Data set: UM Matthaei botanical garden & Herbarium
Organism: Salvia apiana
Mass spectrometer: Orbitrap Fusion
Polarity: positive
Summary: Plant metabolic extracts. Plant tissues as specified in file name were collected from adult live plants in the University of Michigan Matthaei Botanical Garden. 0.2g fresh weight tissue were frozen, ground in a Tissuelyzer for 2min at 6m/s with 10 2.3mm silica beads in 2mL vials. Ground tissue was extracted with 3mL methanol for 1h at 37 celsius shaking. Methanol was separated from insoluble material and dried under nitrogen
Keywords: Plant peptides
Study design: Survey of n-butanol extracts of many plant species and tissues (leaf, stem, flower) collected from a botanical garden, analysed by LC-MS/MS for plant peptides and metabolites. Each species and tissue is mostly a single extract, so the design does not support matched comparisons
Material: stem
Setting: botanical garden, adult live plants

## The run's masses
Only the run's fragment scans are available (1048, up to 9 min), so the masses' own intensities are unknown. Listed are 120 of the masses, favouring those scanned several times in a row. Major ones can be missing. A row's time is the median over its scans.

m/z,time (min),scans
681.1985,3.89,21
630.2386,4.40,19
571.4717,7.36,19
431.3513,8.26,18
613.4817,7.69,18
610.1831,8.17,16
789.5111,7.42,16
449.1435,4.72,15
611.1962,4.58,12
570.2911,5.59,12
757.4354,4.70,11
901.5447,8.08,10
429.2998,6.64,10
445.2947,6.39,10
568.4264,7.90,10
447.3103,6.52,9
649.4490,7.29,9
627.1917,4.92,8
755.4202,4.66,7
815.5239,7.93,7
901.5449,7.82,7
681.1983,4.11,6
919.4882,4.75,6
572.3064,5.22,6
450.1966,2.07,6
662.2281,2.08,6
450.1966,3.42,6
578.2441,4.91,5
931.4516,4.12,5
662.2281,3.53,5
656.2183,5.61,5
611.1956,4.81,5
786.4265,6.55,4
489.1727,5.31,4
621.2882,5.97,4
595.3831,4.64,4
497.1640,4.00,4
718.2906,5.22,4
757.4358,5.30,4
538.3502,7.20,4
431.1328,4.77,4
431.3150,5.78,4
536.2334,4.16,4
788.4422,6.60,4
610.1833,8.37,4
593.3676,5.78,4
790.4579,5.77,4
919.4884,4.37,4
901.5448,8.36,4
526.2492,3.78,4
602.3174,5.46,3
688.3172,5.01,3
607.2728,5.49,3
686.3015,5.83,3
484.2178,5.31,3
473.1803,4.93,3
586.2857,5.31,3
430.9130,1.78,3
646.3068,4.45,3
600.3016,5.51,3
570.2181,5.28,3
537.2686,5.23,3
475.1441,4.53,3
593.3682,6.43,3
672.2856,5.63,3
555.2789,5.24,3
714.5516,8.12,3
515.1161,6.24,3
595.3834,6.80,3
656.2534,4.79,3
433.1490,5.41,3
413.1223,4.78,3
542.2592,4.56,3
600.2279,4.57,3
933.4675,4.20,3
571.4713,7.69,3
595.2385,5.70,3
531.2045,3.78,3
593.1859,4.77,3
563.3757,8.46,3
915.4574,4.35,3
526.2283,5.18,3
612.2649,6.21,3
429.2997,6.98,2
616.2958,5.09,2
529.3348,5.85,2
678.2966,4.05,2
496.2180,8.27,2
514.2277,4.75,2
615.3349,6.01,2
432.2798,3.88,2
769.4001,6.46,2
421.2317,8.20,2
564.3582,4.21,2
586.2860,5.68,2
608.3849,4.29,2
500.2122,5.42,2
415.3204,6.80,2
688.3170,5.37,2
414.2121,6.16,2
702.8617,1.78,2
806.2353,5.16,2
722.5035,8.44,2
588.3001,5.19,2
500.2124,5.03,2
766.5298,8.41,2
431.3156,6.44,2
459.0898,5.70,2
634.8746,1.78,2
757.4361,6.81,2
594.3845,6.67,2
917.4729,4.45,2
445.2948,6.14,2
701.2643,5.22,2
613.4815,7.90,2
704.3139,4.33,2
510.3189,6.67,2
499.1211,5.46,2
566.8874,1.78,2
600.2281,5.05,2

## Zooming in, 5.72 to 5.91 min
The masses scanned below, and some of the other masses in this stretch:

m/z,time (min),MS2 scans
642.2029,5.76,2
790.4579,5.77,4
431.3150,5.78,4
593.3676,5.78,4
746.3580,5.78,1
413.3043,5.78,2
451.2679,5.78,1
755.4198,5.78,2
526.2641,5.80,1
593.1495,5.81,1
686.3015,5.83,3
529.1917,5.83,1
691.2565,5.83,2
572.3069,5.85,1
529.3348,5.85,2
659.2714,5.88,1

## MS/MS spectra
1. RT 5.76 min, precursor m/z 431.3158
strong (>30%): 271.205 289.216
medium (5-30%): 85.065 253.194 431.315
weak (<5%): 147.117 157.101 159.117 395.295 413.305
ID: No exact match. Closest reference: Chlorogenin, CC1CCC2(OC1)OC1CC3C4CC(O)C5CC(O)CCC5(C)C4CCC3(C)C1C2C ([M+H]+ 433.3312), shifted by -2.0157 (-H2). Likely C27H42O4, observed as [M+H]+. The formula is firmer than the structure.
Assigned peaks: m/z 157.101 C12H13+; m/z 159.117 C12H15+; m/z 253.194 C19H25+; m/z 271.205 C19H27O+; m/z 289.216 C19H29O2+; m/z 395.295 C27H39O2+ (loss of 2 H2O); m/z 413.305 C27H41O3+ (loss of H2O); m/z 431.315 C27H43O4+ (precursor)

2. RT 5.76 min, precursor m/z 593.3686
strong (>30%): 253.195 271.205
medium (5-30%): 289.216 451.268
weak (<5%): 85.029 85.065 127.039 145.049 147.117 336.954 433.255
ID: C33H53O9+; most likely C33H52O9 as [M+H]+. No structure assigned. Confidence 0.97. Class: Steroids and steroid derivatives.
Assigned peaks: m/z 85.029 C4H5O2+; m/z 147.117 C11H15+; m/z 253.195 C19H25+; m/z 271.205 C19H27O+; m/z 289.216 C19H29O2+; m/z 451.268 C25H39O7+

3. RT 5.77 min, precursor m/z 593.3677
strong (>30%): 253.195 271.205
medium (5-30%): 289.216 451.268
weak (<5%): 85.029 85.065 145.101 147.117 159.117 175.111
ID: C33H53O9+; most likely C33H52O9 as [M+H]+. No structure assigned. Confidence 0.97. Class: Steroids and steroid derivatives.
Assigned peaks: m/z 85.029 C4H5O2+; m/z 85.065 C5H9O+; m/z 147.117 C11H15+; m/z 253.195 C19H25+; m/z 271.205 C19H27O+; m/z 289.216 C19H29O2+; m/z 451.268 C25H39O7+

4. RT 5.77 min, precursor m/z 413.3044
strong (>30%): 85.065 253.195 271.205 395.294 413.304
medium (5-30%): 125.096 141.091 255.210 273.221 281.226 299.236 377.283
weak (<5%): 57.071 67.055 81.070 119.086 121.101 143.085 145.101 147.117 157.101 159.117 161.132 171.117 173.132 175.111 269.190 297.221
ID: Appears at about the same time as scan 1, and the two masses fit one molecule, C27H42O4, as [M+H]+ there and [M+H-H2O]+ here. The ion is then C27H41O3+.
Assigned peaks: m/z 85.065 C5H9O+; m/z 125.096 C8H13O+; m/z 141.091 C8H13O2+; m/z 147.117 C11H15+; m/z 159.117 C12H15+; m/z 253.195 C19H25+; m/z 255.210 C19H27+; m/z 271.205 C19H27O+; m/z 273.221 C19H29O+; m/z 281.226 C21H29+; m/z 299.236 C21H31O+; m/z 377.283 C27H37O+ (loss of 2 H2O); m/z 395.294 C27H39O2+ (loss of H2O); m/z 413.304 C27H41O3+ (precursor)

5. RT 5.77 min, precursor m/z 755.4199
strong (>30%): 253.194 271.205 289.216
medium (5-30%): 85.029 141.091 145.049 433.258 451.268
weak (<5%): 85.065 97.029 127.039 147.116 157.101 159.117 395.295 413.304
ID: Composition C39H63O14+; not identified further. Confidence 0.99. Class: Steroids and steroid derivatives.
Assigned peaks: m/z 85.029 C4H5O2+; m/z 85.065 C5H9O+; m/z 127.039 C6H7O3+; m/z 141.091 C8H13O2+; m/z 145.049 C6H9O4+; m/z 253.194 C19H25+; m/z 271.205 C19H27O+; m/z 289.216 C19H29O2+; m/z 395.295 C27H39O2+; m/z 413.304 C27H41O3+; m/z 433.258 C25H37O6+; m/z 451.268 C25H39O7+

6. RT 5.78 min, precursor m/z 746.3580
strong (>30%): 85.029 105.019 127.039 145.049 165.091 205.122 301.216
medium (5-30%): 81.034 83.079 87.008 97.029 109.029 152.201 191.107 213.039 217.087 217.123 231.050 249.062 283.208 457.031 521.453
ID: C35H56NO16+; most likely C35H52O16 as [M+NH4]+. No structure assigned. Confidence 0.98.
Assigned peaks: m/z 81.034 C5H5O+; m/z 85.029 C4H5O2+; m/z 87.008 C3H3O3+; m/z 97.029 C5H5O2+; m/z 105.019 C3H5O4+; m/z 109.029 C6H5O2+; m/z 127.039 C6H7O3+; m/z 145.049 C6H9O4+; m/z 165.091 C10H13O2+; m/z 191.107 C12H15O2+; m/z 205.122 C13H17O2+; m/z 213.039 C9H9O6+; m/z 217.087 C13H13O3+; m/z 217.123 C14H17O2+; m/z 231.050 C9H11O7+; m/z 249.062 C12H11NO5+•; m/z 301.216 C20H29O2+

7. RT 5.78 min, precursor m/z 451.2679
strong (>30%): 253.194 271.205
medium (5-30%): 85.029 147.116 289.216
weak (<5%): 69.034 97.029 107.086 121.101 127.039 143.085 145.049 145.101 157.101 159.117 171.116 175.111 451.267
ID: Ion formula probably C25H39O7+. Confidence 0.79.
Assigned peaks: m/z 85.029 C4H5O2+; m/z 127.039 C6H7O3+; m/z 147.116 C11H15+; m/z 159.117 C12H15+; m/z 175.111 C12H15O+; m/z 253.194 C19H25+; m/z 271.205 C19H27O+; m/z 289.216 C19H29O2+; m/z 451.267 C25H39O7+ (precursor)

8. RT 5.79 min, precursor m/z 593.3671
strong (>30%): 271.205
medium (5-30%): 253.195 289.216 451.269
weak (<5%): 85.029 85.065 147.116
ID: C33H53O9+; most likely C33H52O9 as [M+H]+. No structure assigned. Confidence 0.98. Class: Steroids and steroid derivatives.
Assigned peaks: m/z 85.065 C5H9O+; m/z 147.116 C11H15+; m/z 253.195 C19H25+; m/z 271.205 C19H27O+; m/z 289.216 C19H29O2+; m/z 451.269 C25H39O7+

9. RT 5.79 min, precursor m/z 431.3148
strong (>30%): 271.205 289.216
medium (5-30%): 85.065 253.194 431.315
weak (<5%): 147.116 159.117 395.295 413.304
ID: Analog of Chlorogenin (CC1CCC2(OC1)OC1CC3C4CC(O)C5CC(O)CCC5(C)C4CCC3(C)C1C2C); mass difference -2.0157, -H2. Ion C27H43O4+, neutral C27H42O4. Most simply two fewer hydrogens (one more ring or double bond), position undetermined. Treat the relationship as a lead only.
Assigned peaks: m/z 159.117 C12H15+; m/z 253.194 C19H25+; m/z 271.205 C19H27O+; m/z 289.216 C19H29O2+; m/z 395.295 C27H39O2+ (loss of 2 H2O); m/z 413.304 C27H41O3+ (loss of H2O); m/z 431.315 C27H43O4+ (precursor)

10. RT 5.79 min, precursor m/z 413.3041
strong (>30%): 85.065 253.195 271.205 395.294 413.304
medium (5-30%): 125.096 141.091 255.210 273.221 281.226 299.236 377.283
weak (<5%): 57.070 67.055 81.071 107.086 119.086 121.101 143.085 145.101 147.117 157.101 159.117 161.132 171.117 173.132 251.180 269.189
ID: Elutes with scan 1, and together they fit one molecule, C27H42O4, as [M+H]+ there and [M+H-H2O]+ here. That would make the ion C27H41O3+.
Assigned peaks: m/z 85.065 C5H9O+; m/z 125.096 C8H13O+; m/z 141.091 C8H13O2+; m/z 147.117 C11H15+; m/z 159.117 C12H15+; m/z 253.195 C19H25+; m/z 255.210 C19H27+; m/z 271.205 C19H27O+; m/z 273.221 C19H29O+; m/z 281.226 C21H29+; m/z 299.236 C21H31O+; m/z 377.283 C27H37O+ (loss of 2 H2O); m/z 395.294 C27H39O2+ (loss of H2O); m/z 413.304 C27H41O3+ (precursor)

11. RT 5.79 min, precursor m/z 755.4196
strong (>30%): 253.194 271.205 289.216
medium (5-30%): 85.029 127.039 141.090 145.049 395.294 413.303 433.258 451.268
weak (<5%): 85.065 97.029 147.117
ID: Composition C39H63O14+; not identified further. Confidence 0.99. Class: Steroids and steroid derivatives.
Assigned peaks: m/z 85.029 C4H5O2+; m/z 85.065 C5H9O+; m/z 127.039 C6H7O3+; m/z 141.090 C8H13O2+; m/z 145.049 C6H9O4+; m/z 253.194 C19H25+; m/z 271.205 C19H27O+; m/z 289.216 C19H29O2+; m/z 395.294 C27H39O2+; m/z 413.303 C27H41O3+; m/z 433.258 C25H37O6+; m/z 451.268 C25H39O7+

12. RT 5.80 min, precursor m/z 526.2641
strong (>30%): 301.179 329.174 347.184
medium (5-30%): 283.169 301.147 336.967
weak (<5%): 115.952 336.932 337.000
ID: C26H40NO10+; most likely C26H36O10 as [M+NH4]+. No structure assigned. Confidence 0.98.
Assigned peaks: m/z 283.169 C19H23O2+; m/z 301.179 C19H25O3+; m/z 329.174 C20H25O4+; m/z 347.184 C20H27O5+

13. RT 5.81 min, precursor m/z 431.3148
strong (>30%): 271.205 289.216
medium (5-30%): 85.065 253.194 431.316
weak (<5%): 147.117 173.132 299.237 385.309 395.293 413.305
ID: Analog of Chlorogenin (CC1CCC2(OC1)OC1CC3C4CC(O)C5CC(O)CCC5(C)C4CCC3(C)C1C2C); mass difference -2.0157, -H2. So [M+H]+ of C27H42O4. Reads as two fewer hydrogens (one more ring or double bond). The formula is firmer than the structure.
Assigned peaks: m/z 253.194 C19H25+; m/z 271.205 C19H27O+; m/z 289.216 C19H29O2+; m/z 299.237 C21H31O+; m/z 395.293 C27H39O2+ (loss of 2 H2O); m/z 413.305 C27H41O3+ (loss of H2O); m/z 431.316 C27H43O4+ (precursor)

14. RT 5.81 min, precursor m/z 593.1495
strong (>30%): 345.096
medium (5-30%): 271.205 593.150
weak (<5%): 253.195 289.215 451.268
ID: Ion formula probably C27H29O15+. Confidence 0.72.
Assigned peaks: m/z 345.096 C18H17O7+; m/z 593.150 C27H29O15+ (precursor)

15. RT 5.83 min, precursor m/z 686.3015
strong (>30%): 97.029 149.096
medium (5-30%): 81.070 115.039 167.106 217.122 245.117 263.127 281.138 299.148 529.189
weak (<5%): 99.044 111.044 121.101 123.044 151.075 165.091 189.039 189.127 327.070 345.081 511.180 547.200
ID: C32H48NO15+; most likely C32H44O15 as [M+NH4]+. No structure assigned. Confidence 0.87.
Assigned peaks: m/z 81.070 C6H9+; m/z 97.029 C5H5O2+; m/z 115.039 C5H7O3+; m/z 149.096 C10H13O+; m/z 167.106 C10H15O2+; m/z 217.122 C14H17O2+; m/z 245.117 C15H17O3+; m/z 263.127 C15H19O4+; m/z 281.138 C15H21O5+; m/z 299.148 C15H23O6+; m/z 345.081 C14H17O10+; m/z 529.189 C24H33O13+

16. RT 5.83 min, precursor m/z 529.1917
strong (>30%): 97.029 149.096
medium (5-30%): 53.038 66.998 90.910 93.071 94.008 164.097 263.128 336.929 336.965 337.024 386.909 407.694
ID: Ion formula probably C24H33O13+. Confidence 0.73.
Assigned peaks: m/z 53.038 C4H5+; m/z 93.071 C7H9+; m/z 97.029 C5H5O2+; m/z 149.096 C10H13O+; m/z 263.128 C15H19O4+

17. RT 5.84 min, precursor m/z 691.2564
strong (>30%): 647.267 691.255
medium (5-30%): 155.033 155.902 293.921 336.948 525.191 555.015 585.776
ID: Appears at about the same time as scan 15, and together they fit one molecule, C32H44O15, as [M+NH4]+ there and [M+Na]+ here. That would make the ion C32H44NaO15+.
Assigned peaks: m/z 155.033 C7H7O4+; m/z 525.191 C23H34NaO12+; m/z 647.267 C31H44NaO13+ (loss of CO2); m/z 691.255 C32H44NaO15+ (precursor)

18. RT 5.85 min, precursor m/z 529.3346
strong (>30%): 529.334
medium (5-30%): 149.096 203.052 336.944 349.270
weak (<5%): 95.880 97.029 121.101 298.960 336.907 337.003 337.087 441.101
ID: Ion formula probably C26H50NaO9+. Confidence 0.61.
Assigned peaks: m/z 97.029 C5H5O2+; m/z 121.101 C9H13+; m/z 149.096 C10H13O+; m/z 203.052 C6H12NaO6+; m/z 349.270 C20H38NaO3+; m/z 529.334 C26H50NaO9+ (precursor)

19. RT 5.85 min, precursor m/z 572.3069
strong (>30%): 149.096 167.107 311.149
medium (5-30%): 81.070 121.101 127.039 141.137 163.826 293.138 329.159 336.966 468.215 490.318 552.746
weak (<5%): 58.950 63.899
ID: C28H46NO11+; most likely C28H42O11 as [M+NH4]+. No structure assigned. Confidence 0.96. Class: Saccharolipids.
Assigned peaks: m/z 81.070 C6H9+; m/z 121.101 C9H13+; m/z 127.039 C6H7O3+; m/z 149.096 C10H13O+; m/z 167.107 C10H15O2+; m/z 293.138 C16H21O5+; m/z 311.149 C16H23O6+; m/z 329.159 C16H25O7+
Possible structures for C28H42O11 [M+NH4]+ (probability): CC(C)(O)C1CC=C(C(=O)OCC2OC(OCCC=CCC3C(=O)CCC3CC(=O)O)C(O)C(O)C2O)CC1 (0.44); other (0.56)

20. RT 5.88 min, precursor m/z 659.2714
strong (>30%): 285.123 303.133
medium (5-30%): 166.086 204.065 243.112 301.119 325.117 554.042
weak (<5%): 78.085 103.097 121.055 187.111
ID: C35H39N4O9+; most likely C35H38N4O9 as [M+H]+. No structure assigned. Confidence 0.92.
Assigned peaks: m/z 166.086 C9H12NO2+; m/z 204.065 C11H10NO3+; m/z 243.112 C14H15N2O2+; m/z 285.123 C16H17N2O3+; m/z 301.119 C16H17N2O4+; m/z 303.133 C16H19N2O4+; m/z 325.117 C18H17N2O4+
Possible structures for C35H38N4O9 [M+H]+ (probability): COC(=O)C1C(=O)c2c([nH]c(Cc3[nH]c(C=O)c(C)c3CCO)c2C)C1c1[nH]c(C=C2NC(=O)C(C3CO3)=C2C)c(C)c1CCC(=O)O (in silico) (0.20); other (0.80)

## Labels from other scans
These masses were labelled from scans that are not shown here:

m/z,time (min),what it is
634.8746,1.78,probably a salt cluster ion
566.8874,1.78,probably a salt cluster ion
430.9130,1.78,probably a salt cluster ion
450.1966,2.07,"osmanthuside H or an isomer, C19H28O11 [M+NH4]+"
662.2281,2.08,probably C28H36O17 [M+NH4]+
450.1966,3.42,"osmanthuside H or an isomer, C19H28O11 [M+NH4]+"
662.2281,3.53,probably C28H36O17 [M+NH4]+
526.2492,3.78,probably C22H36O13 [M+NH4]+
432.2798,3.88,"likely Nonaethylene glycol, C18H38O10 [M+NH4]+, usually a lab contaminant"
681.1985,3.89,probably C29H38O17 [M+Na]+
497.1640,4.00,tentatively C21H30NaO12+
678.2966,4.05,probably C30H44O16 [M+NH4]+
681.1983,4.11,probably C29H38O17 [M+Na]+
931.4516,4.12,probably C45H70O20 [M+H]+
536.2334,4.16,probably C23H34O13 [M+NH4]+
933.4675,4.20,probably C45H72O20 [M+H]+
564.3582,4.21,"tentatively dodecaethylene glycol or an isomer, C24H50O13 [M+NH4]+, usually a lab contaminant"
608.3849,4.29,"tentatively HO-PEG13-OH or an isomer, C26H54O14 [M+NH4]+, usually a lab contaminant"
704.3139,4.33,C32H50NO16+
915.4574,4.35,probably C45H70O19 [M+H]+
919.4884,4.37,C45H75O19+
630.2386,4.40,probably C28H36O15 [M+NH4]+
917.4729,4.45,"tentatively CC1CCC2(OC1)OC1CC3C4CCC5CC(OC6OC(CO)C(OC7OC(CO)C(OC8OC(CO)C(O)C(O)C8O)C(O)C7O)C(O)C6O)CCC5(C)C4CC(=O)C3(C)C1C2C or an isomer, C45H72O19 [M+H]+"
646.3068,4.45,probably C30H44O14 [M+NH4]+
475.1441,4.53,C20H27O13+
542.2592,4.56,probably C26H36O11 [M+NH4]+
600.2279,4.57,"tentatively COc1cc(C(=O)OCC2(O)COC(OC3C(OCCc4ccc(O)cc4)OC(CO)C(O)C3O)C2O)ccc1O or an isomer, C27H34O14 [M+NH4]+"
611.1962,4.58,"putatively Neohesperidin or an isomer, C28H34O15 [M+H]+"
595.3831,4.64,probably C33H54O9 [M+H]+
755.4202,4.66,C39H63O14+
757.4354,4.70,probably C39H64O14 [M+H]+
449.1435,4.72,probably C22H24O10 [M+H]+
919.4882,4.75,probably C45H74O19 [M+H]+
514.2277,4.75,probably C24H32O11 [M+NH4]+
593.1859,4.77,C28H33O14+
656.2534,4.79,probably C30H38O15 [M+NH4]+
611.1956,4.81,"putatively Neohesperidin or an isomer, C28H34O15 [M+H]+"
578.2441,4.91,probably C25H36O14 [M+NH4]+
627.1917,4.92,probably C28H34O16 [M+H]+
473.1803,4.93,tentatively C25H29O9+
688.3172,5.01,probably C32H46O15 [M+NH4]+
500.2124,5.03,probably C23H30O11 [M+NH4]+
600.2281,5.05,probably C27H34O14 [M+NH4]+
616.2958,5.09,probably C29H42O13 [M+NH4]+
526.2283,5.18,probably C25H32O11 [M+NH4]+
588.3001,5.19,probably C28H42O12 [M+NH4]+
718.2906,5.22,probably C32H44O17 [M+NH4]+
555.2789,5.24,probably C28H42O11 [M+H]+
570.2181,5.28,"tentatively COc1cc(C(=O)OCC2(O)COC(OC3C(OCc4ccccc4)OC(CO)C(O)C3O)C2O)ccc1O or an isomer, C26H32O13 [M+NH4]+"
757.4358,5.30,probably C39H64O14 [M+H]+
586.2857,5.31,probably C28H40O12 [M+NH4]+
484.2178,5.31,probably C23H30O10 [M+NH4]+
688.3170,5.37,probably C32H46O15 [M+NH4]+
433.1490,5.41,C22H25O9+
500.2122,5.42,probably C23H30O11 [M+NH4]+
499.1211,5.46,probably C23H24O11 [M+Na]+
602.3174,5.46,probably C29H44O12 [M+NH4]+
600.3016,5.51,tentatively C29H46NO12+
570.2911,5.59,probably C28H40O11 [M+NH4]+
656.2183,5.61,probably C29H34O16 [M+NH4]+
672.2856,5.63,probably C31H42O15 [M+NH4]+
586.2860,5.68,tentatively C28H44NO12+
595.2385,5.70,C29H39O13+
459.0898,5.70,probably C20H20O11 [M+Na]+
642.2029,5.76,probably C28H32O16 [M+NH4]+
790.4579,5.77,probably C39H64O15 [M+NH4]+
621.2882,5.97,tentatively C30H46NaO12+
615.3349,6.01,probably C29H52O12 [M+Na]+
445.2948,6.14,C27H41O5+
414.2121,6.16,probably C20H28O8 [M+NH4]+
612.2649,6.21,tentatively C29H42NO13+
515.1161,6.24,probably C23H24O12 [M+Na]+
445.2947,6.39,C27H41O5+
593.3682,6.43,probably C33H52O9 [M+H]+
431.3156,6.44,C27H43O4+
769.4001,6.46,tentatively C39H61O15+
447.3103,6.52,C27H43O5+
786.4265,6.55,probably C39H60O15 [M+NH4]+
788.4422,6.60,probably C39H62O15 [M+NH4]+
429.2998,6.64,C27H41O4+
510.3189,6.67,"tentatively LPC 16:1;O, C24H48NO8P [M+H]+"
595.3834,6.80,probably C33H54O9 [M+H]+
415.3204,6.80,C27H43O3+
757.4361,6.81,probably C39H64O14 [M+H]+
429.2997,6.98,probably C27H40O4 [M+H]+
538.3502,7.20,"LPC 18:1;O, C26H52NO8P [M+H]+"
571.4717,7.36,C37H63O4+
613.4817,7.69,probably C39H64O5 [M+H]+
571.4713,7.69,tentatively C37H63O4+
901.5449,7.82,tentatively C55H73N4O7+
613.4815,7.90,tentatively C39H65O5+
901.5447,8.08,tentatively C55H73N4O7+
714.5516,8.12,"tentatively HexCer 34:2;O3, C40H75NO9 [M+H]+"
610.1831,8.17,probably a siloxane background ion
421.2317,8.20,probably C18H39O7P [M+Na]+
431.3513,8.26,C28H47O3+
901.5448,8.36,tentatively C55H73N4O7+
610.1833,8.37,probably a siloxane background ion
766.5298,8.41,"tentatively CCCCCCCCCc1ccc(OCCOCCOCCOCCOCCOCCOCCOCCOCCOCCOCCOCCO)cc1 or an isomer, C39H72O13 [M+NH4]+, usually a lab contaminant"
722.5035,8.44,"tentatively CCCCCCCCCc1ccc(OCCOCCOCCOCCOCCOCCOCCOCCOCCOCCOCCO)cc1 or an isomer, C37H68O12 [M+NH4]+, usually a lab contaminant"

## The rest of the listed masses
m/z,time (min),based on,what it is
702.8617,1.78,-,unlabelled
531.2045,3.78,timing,probably [M+Na]+ of the molecule that gives 526.2492 (C22H36O13)
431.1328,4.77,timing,probably [M+H-H2O]+ of the molecule that gives 449.1435 (C22H24O10)
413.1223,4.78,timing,probably [M+H-2H2O]+ of the molecule that gives 449.1435 (C22H24O10)
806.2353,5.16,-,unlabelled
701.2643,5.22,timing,probably [M+H]+ of the molecule that gives 718.2906 (C32H44O17)
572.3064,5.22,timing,probably [M+NH4]+ of the molecule that gives 555.2789 (C28H42O11)
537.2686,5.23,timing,probably [M+H-H2O]+ of the molecule that gives 555.2789 (C28H42O11)
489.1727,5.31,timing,probably [M+Na]+ of the molecule that gives 484.2178 (C23H30O10)
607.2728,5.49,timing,probably [M+Na]+ of the molecule that gives 602.3174 (C29H44O12)
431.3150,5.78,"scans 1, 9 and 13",probably C27H42O4 [M+H]+
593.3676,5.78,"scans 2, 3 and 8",probably C33H52O9 [M+H]+
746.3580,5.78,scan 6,probably C35H52O16 [M+NH4]+
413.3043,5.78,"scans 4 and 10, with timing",probably [M+H-H2O]+ of the molecule that gives 431.3150 (C27H42O4)
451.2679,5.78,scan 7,tentatively C25H39O7+
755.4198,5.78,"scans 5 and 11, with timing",probably [M+H-H2O]+ of the molecule that gives 790.4579 (C39H64O15)
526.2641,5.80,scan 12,probably C26H36O10 [M+NH4]+
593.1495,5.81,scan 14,tentatively C27H29O15+
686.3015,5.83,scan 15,probably C32H44O15 [M+NH4]+
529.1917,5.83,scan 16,tentatively C24H33O13+
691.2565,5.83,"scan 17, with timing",probably [M+Na]+ of the molecule that gives 686.3015 (C32H44O15)
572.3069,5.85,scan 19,probably C28H42O11 [M+NH4]+
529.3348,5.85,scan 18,tentatively C26H50NaO9+
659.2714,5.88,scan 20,probably C35H38N4O9 [M+H]+
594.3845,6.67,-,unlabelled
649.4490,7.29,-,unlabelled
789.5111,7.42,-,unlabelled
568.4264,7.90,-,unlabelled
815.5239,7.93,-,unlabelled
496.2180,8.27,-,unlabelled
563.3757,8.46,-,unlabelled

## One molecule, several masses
- At 3.78 min, 2 masses probably come from one molecule, C22H36O13: 526.2492 [M+NH4]+ and 531.2045 [M+Na]+.
- At 4.72 min, 3 masses probably come from one molecule, C22H24O10: 449.1435 [M+H]+, 431.1328 [M+H-H2O]+ and 413.1223 [M+H-2H2O]+.
- At 5.22 min, 2 masses probably come from one molecule, C32H44O17: 718.2906 [M+NH4]+ and 701.2643 [M+H]+.
- At 5.24 min, 3 masses probably come from one molecule, C28H42O11: 555.2789 [M+H]+, 572.3064 [M+NH4]+ and 537.2686 [M+H-H2O]+.
- At 5.31 min, 2 masses probably come from one molecule, C23H30O10: 484.2178 [M+NH4]+ and 489.1727 [M+Na]+.
- At 5.46 min, 2 masses probably come from one molecule, C29H44O12: 602.3174 [M+NH4]+ and 607.2728 [M+Na]+.
- At 5.77 min, 2 masses probably come from one molecule, C39H64O15: 790.4579 [M+NH4]+ and 755.4198 [M+H-H2O]+.
- At 5.78 min, 2 masses probably come from one molecule, C27H42O4: 431.3150 [M+H]+ and 413.3043 [M+H-H2O]+.
- At 5.83 min, 2 masses probably come from one molecule, C32H44O15: 686.3015 [M+NH4]+ and 691.2565 [M+Na]+.